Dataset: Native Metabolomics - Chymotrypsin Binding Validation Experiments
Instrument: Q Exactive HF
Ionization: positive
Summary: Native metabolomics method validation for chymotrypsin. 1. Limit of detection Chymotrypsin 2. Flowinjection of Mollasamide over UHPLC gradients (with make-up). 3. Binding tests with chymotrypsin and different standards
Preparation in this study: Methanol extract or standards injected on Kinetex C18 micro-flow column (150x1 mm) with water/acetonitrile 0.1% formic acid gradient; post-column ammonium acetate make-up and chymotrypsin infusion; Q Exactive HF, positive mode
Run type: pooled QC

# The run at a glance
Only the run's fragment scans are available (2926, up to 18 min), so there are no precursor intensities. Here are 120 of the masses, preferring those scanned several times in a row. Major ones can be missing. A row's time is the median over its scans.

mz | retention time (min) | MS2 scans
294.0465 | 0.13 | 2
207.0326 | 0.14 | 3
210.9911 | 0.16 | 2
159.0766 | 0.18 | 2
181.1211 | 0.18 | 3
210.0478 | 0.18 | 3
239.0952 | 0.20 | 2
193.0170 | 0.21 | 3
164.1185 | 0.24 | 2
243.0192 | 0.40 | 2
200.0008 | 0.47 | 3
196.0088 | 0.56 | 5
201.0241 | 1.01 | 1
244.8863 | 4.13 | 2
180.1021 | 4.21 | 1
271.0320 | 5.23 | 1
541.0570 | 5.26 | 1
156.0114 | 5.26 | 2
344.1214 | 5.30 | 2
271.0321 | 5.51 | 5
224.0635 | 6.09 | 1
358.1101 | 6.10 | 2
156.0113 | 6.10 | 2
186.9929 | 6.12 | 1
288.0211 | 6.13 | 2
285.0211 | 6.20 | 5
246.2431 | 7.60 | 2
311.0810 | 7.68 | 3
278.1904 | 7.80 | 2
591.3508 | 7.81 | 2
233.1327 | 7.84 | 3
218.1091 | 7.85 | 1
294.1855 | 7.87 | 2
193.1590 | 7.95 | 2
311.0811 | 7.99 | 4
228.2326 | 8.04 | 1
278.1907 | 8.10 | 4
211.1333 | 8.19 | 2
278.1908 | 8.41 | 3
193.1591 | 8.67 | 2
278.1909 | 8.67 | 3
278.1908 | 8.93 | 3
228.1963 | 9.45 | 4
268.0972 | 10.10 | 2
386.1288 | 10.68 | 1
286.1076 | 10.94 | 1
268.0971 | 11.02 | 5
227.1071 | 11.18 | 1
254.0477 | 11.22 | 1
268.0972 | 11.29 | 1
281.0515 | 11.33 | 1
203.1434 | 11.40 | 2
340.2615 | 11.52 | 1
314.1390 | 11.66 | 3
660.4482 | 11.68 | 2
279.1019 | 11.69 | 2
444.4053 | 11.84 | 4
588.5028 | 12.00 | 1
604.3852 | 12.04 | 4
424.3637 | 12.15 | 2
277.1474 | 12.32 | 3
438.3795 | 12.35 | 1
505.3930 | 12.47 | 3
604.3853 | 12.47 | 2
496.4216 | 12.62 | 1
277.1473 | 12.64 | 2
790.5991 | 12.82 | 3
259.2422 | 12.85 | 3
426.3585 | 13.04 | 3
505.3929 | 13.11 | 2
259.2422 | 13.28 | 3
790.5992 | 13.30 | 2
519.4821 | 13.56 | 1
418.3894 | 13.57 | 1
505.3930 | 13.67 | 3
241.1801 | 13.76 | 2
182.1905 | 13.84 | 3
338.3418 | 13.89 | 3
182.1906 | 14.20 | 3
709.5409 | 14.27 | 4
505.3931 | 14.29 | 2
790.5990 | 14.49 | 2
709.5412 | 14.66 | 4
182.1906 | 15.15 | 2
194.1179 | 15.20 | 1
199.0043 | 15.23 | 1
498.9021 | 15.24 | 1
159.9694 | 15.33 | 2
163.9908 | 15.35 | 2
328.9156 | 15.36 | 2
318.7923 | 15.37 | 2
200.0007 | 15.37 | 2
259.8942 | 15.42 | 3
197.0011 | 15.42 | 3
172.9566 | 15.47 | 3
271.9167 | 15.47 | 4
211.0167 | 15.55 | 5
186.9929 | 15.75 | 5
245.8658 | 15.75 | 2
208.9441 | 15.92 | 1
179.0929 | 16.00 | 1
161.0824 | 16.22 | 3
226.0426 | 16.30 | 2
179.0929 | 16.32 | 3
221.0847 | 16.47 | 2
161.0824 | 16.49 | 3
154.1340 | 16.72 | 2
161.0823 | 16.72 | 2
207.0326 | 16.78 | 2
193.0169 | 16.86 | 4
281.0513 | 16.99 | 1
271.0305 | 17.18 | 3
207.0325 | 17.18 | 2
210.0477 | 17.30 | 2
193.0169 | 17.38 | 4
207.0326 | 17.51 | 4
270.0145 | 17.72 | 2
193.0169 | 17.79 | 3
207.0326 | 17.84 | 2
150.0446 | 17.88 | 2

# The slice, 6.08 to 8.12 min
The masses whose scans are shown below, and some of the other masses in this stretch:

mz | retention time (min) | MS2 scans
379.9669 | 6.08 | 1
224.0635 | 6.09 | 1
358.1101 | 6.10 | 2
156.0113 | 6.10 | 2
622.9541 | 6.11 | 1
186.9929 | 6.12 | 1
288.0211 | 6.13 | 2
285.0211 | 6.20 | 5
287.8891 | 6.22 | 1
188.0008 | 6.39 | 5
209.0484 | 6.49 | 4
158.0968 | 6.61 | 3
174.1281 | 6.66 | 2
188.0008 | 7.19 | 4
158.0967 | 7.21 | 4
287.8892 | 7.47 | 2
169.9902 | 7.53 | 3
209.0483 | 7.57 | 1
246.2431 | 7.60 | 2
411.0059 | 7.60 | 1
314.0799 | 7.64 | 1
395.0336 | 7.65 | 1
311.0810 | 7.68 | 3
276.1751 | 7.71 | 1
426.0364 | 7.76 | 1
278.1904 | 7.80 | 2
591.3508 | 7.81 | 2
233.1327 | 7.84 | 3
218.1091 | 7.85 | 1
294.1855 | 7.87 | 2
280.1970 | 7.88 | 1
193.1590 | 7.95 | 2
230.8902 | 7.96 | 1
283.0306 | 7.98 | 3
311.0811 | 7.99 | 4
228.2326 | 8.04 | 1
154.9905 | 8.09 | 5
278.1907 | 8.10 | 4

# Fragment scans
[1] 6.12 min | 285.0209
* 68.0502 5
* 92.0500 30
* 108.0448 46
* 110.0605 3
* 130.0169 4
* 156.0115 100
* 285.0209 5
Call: [M+H]+, C10H9ClN4O2S, c1cc(S(=O)(=O)Nc2ccc(Cl)nn2)ccc1N, Sulfachloropyridazine [level 2]. Belongs to Benzenoids / Benzene and substituted derivatives.
Annotated peaks:
68.0502 C4H6N+
92.0500 C6H6N+ (piece *c1ccc(N)cc1)
108.0448 C6H6NO+
110.0605 C6H8NO+
130.0169 C4H5ClN3+ (piece *Nc1ccc(Cl)nn1)
156.0115 C6H6NO2S+ (piece *S(=O)(=O)c1ccc(N)cc1)
285.0209 C10H10ClN4O2S+ precursor

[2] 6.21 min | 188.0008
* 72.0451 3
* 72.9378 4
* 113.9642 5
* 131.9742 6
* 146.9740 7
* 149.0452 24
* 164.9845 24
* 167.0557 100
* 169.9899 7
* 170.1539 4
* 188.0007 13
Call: Likely siloxane background ion.

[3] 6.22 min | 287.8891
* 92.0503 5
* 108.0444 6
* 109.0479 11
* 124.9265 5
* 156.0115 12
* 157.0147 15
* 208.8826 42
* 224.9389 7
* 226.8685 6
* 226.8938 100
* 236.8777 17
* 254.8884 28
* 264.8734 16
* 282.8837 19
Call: Likely inorganic or metal-containing ion.

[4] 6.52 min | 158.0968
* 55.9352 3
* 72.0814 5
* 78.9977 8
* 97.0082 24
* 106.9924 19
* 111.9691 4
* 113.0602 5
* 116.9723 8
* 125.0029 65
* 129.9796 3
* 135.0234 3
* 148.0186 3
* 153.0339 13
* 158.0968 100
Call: No annotation.

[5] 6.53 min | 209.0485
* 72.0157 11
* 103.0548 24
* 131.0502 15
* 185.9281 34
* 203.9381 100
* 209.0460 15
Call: Likely inorganic or metal-containing ion. This scan alone may not settle the call.

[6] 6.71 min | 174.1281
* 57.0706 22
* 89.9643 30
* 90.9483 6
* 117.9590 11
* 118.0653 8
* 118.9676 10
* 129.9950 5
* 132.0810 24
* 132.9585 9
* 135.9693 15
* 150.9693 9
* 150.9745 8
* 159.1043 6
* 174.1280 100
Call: The ion is C12H16N+.

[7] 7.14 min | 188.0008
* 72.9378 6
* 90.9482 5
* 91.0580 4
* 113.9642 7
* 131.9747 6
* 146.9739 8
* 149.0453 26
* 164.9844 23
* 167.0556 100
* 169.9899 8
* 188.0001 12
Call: Likely siloxane background ion.

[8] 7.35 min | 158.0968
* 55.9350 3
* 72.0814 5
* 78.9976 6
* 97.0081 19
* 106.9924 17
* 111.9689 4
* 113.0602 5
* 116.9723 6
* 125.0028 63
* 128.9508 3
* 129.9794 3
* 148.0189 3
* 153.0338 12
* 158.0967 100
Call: Unknown.

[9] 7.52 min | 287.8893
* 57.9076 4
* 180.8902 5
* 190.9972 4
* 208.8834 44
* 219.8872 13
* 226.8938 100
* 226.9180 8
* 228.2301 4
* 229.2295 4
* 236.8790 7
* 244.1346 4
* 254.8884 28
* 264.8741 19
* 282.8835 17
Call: Likely inorganic or metal-containing ion.

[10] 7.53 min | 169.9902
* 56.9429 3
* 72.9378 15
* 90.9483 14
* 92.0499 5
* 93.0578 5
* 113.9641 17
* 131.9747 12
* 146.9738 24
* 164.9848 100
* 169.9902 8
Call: Likely inorganic or metal-containing ion.

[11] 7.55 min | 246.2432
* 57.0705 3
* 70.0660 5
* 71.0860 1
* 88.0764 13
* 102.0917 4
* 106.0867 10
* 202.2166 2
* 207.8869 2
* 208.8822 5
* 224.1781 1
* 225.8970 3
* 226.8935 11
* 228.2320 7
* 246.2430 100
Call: The ion is C14H32NO2+.
Annotated peaks:
57.0705 C4H9+
71.0860 C5H11+
202.2166 C12H28NO+
246.2430 C14H32NO2+ precursor

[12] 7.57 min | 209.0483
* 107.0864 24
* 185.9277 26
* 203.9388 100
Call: Likely inorganic or metal-containing ion. This scan alone may not settle the call.

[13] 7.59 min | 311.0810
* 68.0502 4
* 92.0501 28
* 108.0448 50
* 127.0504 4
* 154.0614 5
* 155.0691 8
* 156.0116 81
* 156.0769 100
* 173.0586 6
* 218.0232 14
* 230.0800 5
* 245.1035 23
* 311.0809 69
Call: [M+H]+, C12H14N4O4S, COc1cc(NS(=O)(=O)c2ccc(N)cc2)nc(OC)n1, Sulfadimethoxine [level 2] The isomer Sulfadoxine (COc1ncnc(NS(=O)(=O)c2ccc(N)cc2)c1OC) fits about as well. Belongs to Benzenoids > Benzene and substituted derivatives.
Annotated peaks:
68.0502 C4H6N+
92.0501 C6H6N+
108.0448 C6H6NO+
127.0504 C5H7N2O2+
154.0614 C6H8N3O2+
156.0116 C6H6NO2S+
156.0769 C6H10N3O2+
218.0232 C6H8N3O4S+
245.1035 C12H13N4O2+
311.0809 C12H15N4O4S+ precursor

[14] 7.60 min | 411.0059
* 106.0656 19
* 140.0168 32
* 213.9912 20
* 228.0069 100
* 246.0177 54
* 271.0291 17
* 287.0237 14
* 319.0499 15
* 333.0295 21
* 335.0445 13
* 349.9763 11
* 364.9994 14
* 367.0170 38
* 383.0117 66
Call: Tentative formulas, best first: C16H12ClN2O7S+, score 0.33. Precursor loses CO to 383.0117, CO2 to 367.0170. Fragments with one fitting formula: 106.0656 C7H8N+.

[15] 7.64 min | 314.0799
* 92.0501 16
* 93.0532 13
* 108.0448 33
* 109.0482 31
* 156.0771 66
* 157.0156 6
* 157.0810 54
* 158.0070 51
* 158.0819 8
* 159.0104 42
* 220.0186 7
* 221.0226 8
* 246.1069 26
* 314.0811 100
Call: Fragments with one fitting formula: 156.0771 C6H10N3O2+, 108.0448 C6H6NO+, 92.0501 C6H6N+.

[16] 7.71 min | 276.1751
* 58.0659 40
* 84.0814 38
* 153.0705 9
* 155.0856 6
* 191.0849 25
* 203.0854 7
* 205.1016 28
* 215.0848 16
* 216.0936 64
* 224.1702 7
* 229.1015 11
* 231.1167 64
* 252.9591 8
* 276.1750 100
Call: Likely cyclobenzaprine, CN(C)CCC=C1c2ccccc2C=Cc2ccccc21 (C20H21N, [M+H]+). Likely class: Dibenzocycloheptenes.
Structure candidates for C20H21N [M+H]+, most likely first:
0.75 cyclobenzaprine, CN(C)CCC=C1c2ccccc2C=Cc2ccccc21
0.25 something else
Annotated peaks:
58.0659 C3H8N+ dimethyliminium
84.0814 C5H10N+
153.0705 C12H9+
155.0856 C12H11+
203.0854 C16H11+ (piece *C=C1c2ccccc2C=Cc2ccccc21)
205.1016 C16H13+ (piece *C=C1c2ccccc2C=Cc2ccccc21)
216.0936 C17H12+•
276.1750 C20H22N+ precursor

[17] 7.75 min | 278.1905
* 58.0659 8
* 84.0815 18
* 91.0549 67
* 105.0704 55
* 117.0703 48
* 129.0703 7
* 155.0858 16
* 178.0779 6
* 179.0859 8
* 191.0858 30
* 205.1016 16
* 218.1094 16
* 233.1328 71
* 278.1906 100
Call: Putatively Amitriptyline (C20H23N, [M+H]+): CN(C)CCC=C1c2ccccc2CCc2ccccc21. Class: Benzenoids > Dibenzocycloheptenes.
Annotated peaks:
58.0659 C3H8N+ dimethyliminium
84.0815 C5H10N+
91.0549 C7H7+ benzyl/tropylium
105.0704 C8H9+
117.0703 C9H9+
129.0703 C10H9+
155.0858 C12H11+
179.0859 C14H11+
191.0858 C15H11+
205.1016 C16H13+ (piece *C=C1c2ccccc2CCc2ccccc21)
218.1094 C17H14+•
233.1328 C18H17+
278.1906 C20H24N+ precursor

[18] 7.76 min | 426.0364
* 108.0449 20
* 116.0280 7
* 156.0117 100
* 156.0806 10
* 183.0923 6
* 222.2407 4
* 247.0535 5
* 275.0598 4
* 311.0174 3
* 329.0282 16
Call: Ion C15H16N5O4S3+, likely [M+H]+ of C15H15N5O4S3; structure open. Likely class: Benzene and substituted derivatives.
Structure candidates for C15H15N5O4S3 [M+H]+, most likely first:
0.22 Cc1nnc(NS(=O)(=O)c2ccc(NS(=O)(=O)c3ccc(N)cc3)cc2)s1 (in silico)
0.78 something else
Annotated peaks:
108.0449 C6H6NO+
116.0280 C3H6N3S+
156.0117 C6H6NO2S+
156.0806 C11H10N+
275.0598 C12H11N4O2S+

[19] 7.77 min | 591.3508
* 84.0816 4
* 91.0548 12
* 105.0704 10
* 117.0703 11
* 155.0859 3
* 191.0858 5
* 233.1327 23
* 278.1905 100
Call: Fragments with one fitting formula: 117.0703 C9H9+, 105.0704 C8H9+, 91.0548 C7H7+.

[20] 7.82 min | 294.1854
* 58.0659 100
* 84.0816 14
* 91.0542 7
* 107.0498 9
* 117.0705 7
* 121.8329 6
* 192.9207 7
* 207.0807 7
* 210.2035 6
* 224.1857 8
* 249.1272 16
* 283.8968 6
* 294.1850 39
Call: Ion C20H24NO+, likely [M+H]+ of C20H23NO; structure open.
Annotated peaks:
58.0659 C3H8N+
84.0816 C5H10N+
91.0542 C7H7+
107.0498 C7H7O+
117.0705 C9H9+
207.0807 C15H11O+
294.1850 C20H24NO+ precursor

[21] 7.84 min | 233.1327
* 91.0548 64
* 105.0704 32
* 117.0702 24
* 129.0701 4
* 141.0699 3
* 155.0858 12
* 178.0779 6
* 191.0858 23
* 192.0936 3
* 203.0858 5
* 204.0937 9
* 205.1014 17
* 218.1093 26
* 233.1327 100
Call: The ion is C18H17+.
Annotated peaks:
91.0548 C7H7+
105.0704 C8H9+
117.0702 C9H9+
129.0701 C10H9+
155.0858 C12H11+
191.0858 C15H11+
203.0858 C16H11+
204.0937 C16H12+•
205.1014 C16H13+
218.1093 C17H14+•
233.1327 C18H17+ precursor

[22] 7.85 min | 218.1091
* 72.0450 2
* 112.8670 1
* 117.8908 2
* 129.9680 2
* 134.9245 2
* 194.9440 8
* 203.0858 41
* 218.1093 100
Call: Tentative formulas, best first: C12H13FN3+, score 0.12.

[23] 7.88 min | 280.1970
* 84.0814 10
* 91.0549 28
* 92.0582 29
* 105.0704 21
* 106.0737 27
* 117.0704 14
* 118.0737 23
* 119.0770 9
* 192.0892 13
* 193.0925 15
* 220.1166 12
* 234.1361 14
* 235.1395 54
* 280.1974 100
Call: Precursor loses C2H7N to 235.1395.

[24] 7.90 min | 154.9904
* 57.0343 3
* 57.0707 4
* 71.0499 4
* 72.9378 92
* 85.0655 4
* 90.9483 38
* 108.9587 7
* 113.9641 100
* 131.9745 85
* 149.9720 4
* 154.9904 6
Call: Likely inorganic or metal-containing ion.

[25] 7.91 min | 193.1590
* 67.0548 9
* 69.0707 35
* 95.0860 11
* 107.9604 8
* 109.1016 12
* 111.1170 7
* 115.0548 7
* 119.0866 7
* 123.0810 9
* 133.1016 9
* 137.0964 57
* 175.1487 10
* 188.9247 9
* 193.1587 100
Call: The ion is C13H21O+.
Annotated peaks:
67.0548 C5H7+
69.0707 C5H9+
95.0860 C7H11+
109.1016 C8H13+
111.1170 C8H15+
119.0866 C9H11+
123.0810 C8H11O+
133.1016 C10H13+
137.0964 C9H13O+
175.1487 C13H19+
193.1587 C13H21O+ precursor

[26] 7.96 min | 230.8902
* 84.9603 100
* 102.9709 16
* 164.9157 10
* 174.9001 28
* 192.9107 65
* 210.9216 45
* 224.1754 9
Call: Likely inorganic or metal-containing ion.

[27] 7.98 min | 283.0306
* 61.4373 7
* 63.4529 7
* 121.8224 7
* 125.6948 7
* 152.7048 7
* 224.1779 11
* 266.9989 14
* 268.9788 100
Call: Likely inorganic or metal-containing ion. This scan alone may not settle the call.

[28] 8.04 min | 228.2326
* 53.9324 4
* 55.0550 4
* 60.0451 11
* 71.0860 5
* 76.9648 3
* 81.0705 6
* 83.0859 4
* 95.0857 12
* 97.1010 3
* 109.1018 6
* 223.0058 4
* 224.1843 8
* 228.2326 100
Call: The ion is C14H30NO+.
Annotated peaks:
55.0550 C4H7+
60.0451 C2H6NO+
71.0860 C5H11+
81.0705 C6H9+
83.0859 C6H11+
95.0857 C7H11+
97.1010 C7H13+
109.1018 C8H13+
228.2326 C14H30NO+ precursor

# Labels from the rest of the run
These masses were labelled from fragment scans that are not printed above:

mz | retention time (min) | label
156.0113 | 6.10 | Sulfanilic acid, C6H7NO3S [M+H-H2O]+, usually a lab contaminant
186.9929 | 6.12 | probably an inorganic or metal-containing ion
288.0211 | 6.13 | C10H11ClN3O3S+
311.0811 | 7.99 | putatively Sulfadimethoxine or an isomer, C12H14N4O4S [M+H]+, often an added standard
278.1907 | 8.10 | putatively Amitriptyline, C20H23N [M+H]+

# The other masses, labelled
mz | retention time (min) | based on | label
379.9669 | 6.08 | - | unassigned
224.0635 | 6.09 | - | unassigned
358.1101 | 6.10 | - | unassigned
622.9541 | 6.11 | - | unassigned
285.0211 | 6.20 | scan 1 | putatively Sulfachloropyridazine, C10H9ClN4O2S [M+H]+, often an added standard
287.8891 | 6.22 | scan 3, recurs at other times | probably an inorganic or metal-containing ion (perhaps background, or a peak's tail)
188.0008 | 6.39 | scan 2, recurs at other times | probably a siloxane background ion (perhaps background, or a peak's tail)
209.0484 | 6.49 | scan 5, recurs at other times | probably an inorganic or metal-containing ion (perhaps background, or a peak's tail)
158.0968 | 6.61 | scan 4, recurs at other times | unassigned (perhaps background, or a peak's tail)
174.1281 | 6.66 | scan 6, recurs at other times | probably C12H16N+ (perhaps background, or a peak's tail)
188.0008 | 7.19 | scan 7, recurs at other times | probably a siloxane background ion (perhaps background, or a peak's tail)
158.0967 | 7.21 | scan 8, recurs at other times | unassigned (perhaps background, or a peak's tail)
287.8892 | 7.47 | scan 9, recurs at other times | probably an inorganic or metal-containing ion (perhaps background, or a peak's tail)
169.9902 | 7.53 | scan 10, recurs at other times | probably an inorganic or metal-containing ion (perhaps background, or a peak's tail)
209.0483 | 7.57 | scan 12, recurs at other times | probably an inorganic or metal-containing ion (perhaps background, or a peak's tail)
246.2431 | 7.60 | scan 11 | C14H32NO2+
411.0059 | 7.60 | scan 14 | unassigned
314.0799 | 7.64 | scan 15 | unassigned
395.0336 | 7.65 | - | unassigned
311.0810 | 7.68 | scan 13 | putatively Sulfadimethoxine or an isomer, C12H14N4O4S [M+H]+, often an added standard
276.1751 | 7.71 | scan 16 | likely cyclobenzaprine, C20H21N [M+H]+
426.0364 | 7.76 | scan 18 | probably C15H15N5O4S3 [M+H]+
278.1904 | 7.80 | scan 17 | putatively Amitriptyline, C20H23N [M+H]+
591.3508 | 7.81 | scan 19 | unassigned
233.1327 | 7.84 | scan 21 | C18H17+
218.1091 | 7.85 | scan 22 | unassigned
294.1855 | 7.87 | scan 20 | probably C20H23NO [M+H]+
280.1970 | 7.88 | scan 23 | unassigned
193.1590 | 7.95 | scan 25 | C13H21O+
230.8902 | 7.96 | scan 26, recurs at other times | probably an inorganic or metal-containing ion (perhaps background, or a peak's tail)
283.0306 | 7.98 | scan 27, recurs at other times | probably an inorganic or metal-containing ion (perhaps background, or a peak's tail)
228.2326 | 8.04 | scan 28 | C14H30NO+
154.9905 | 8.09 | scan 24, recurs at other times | probably an inorganic or metal-containing ion (perhaps background, or a peak's tail)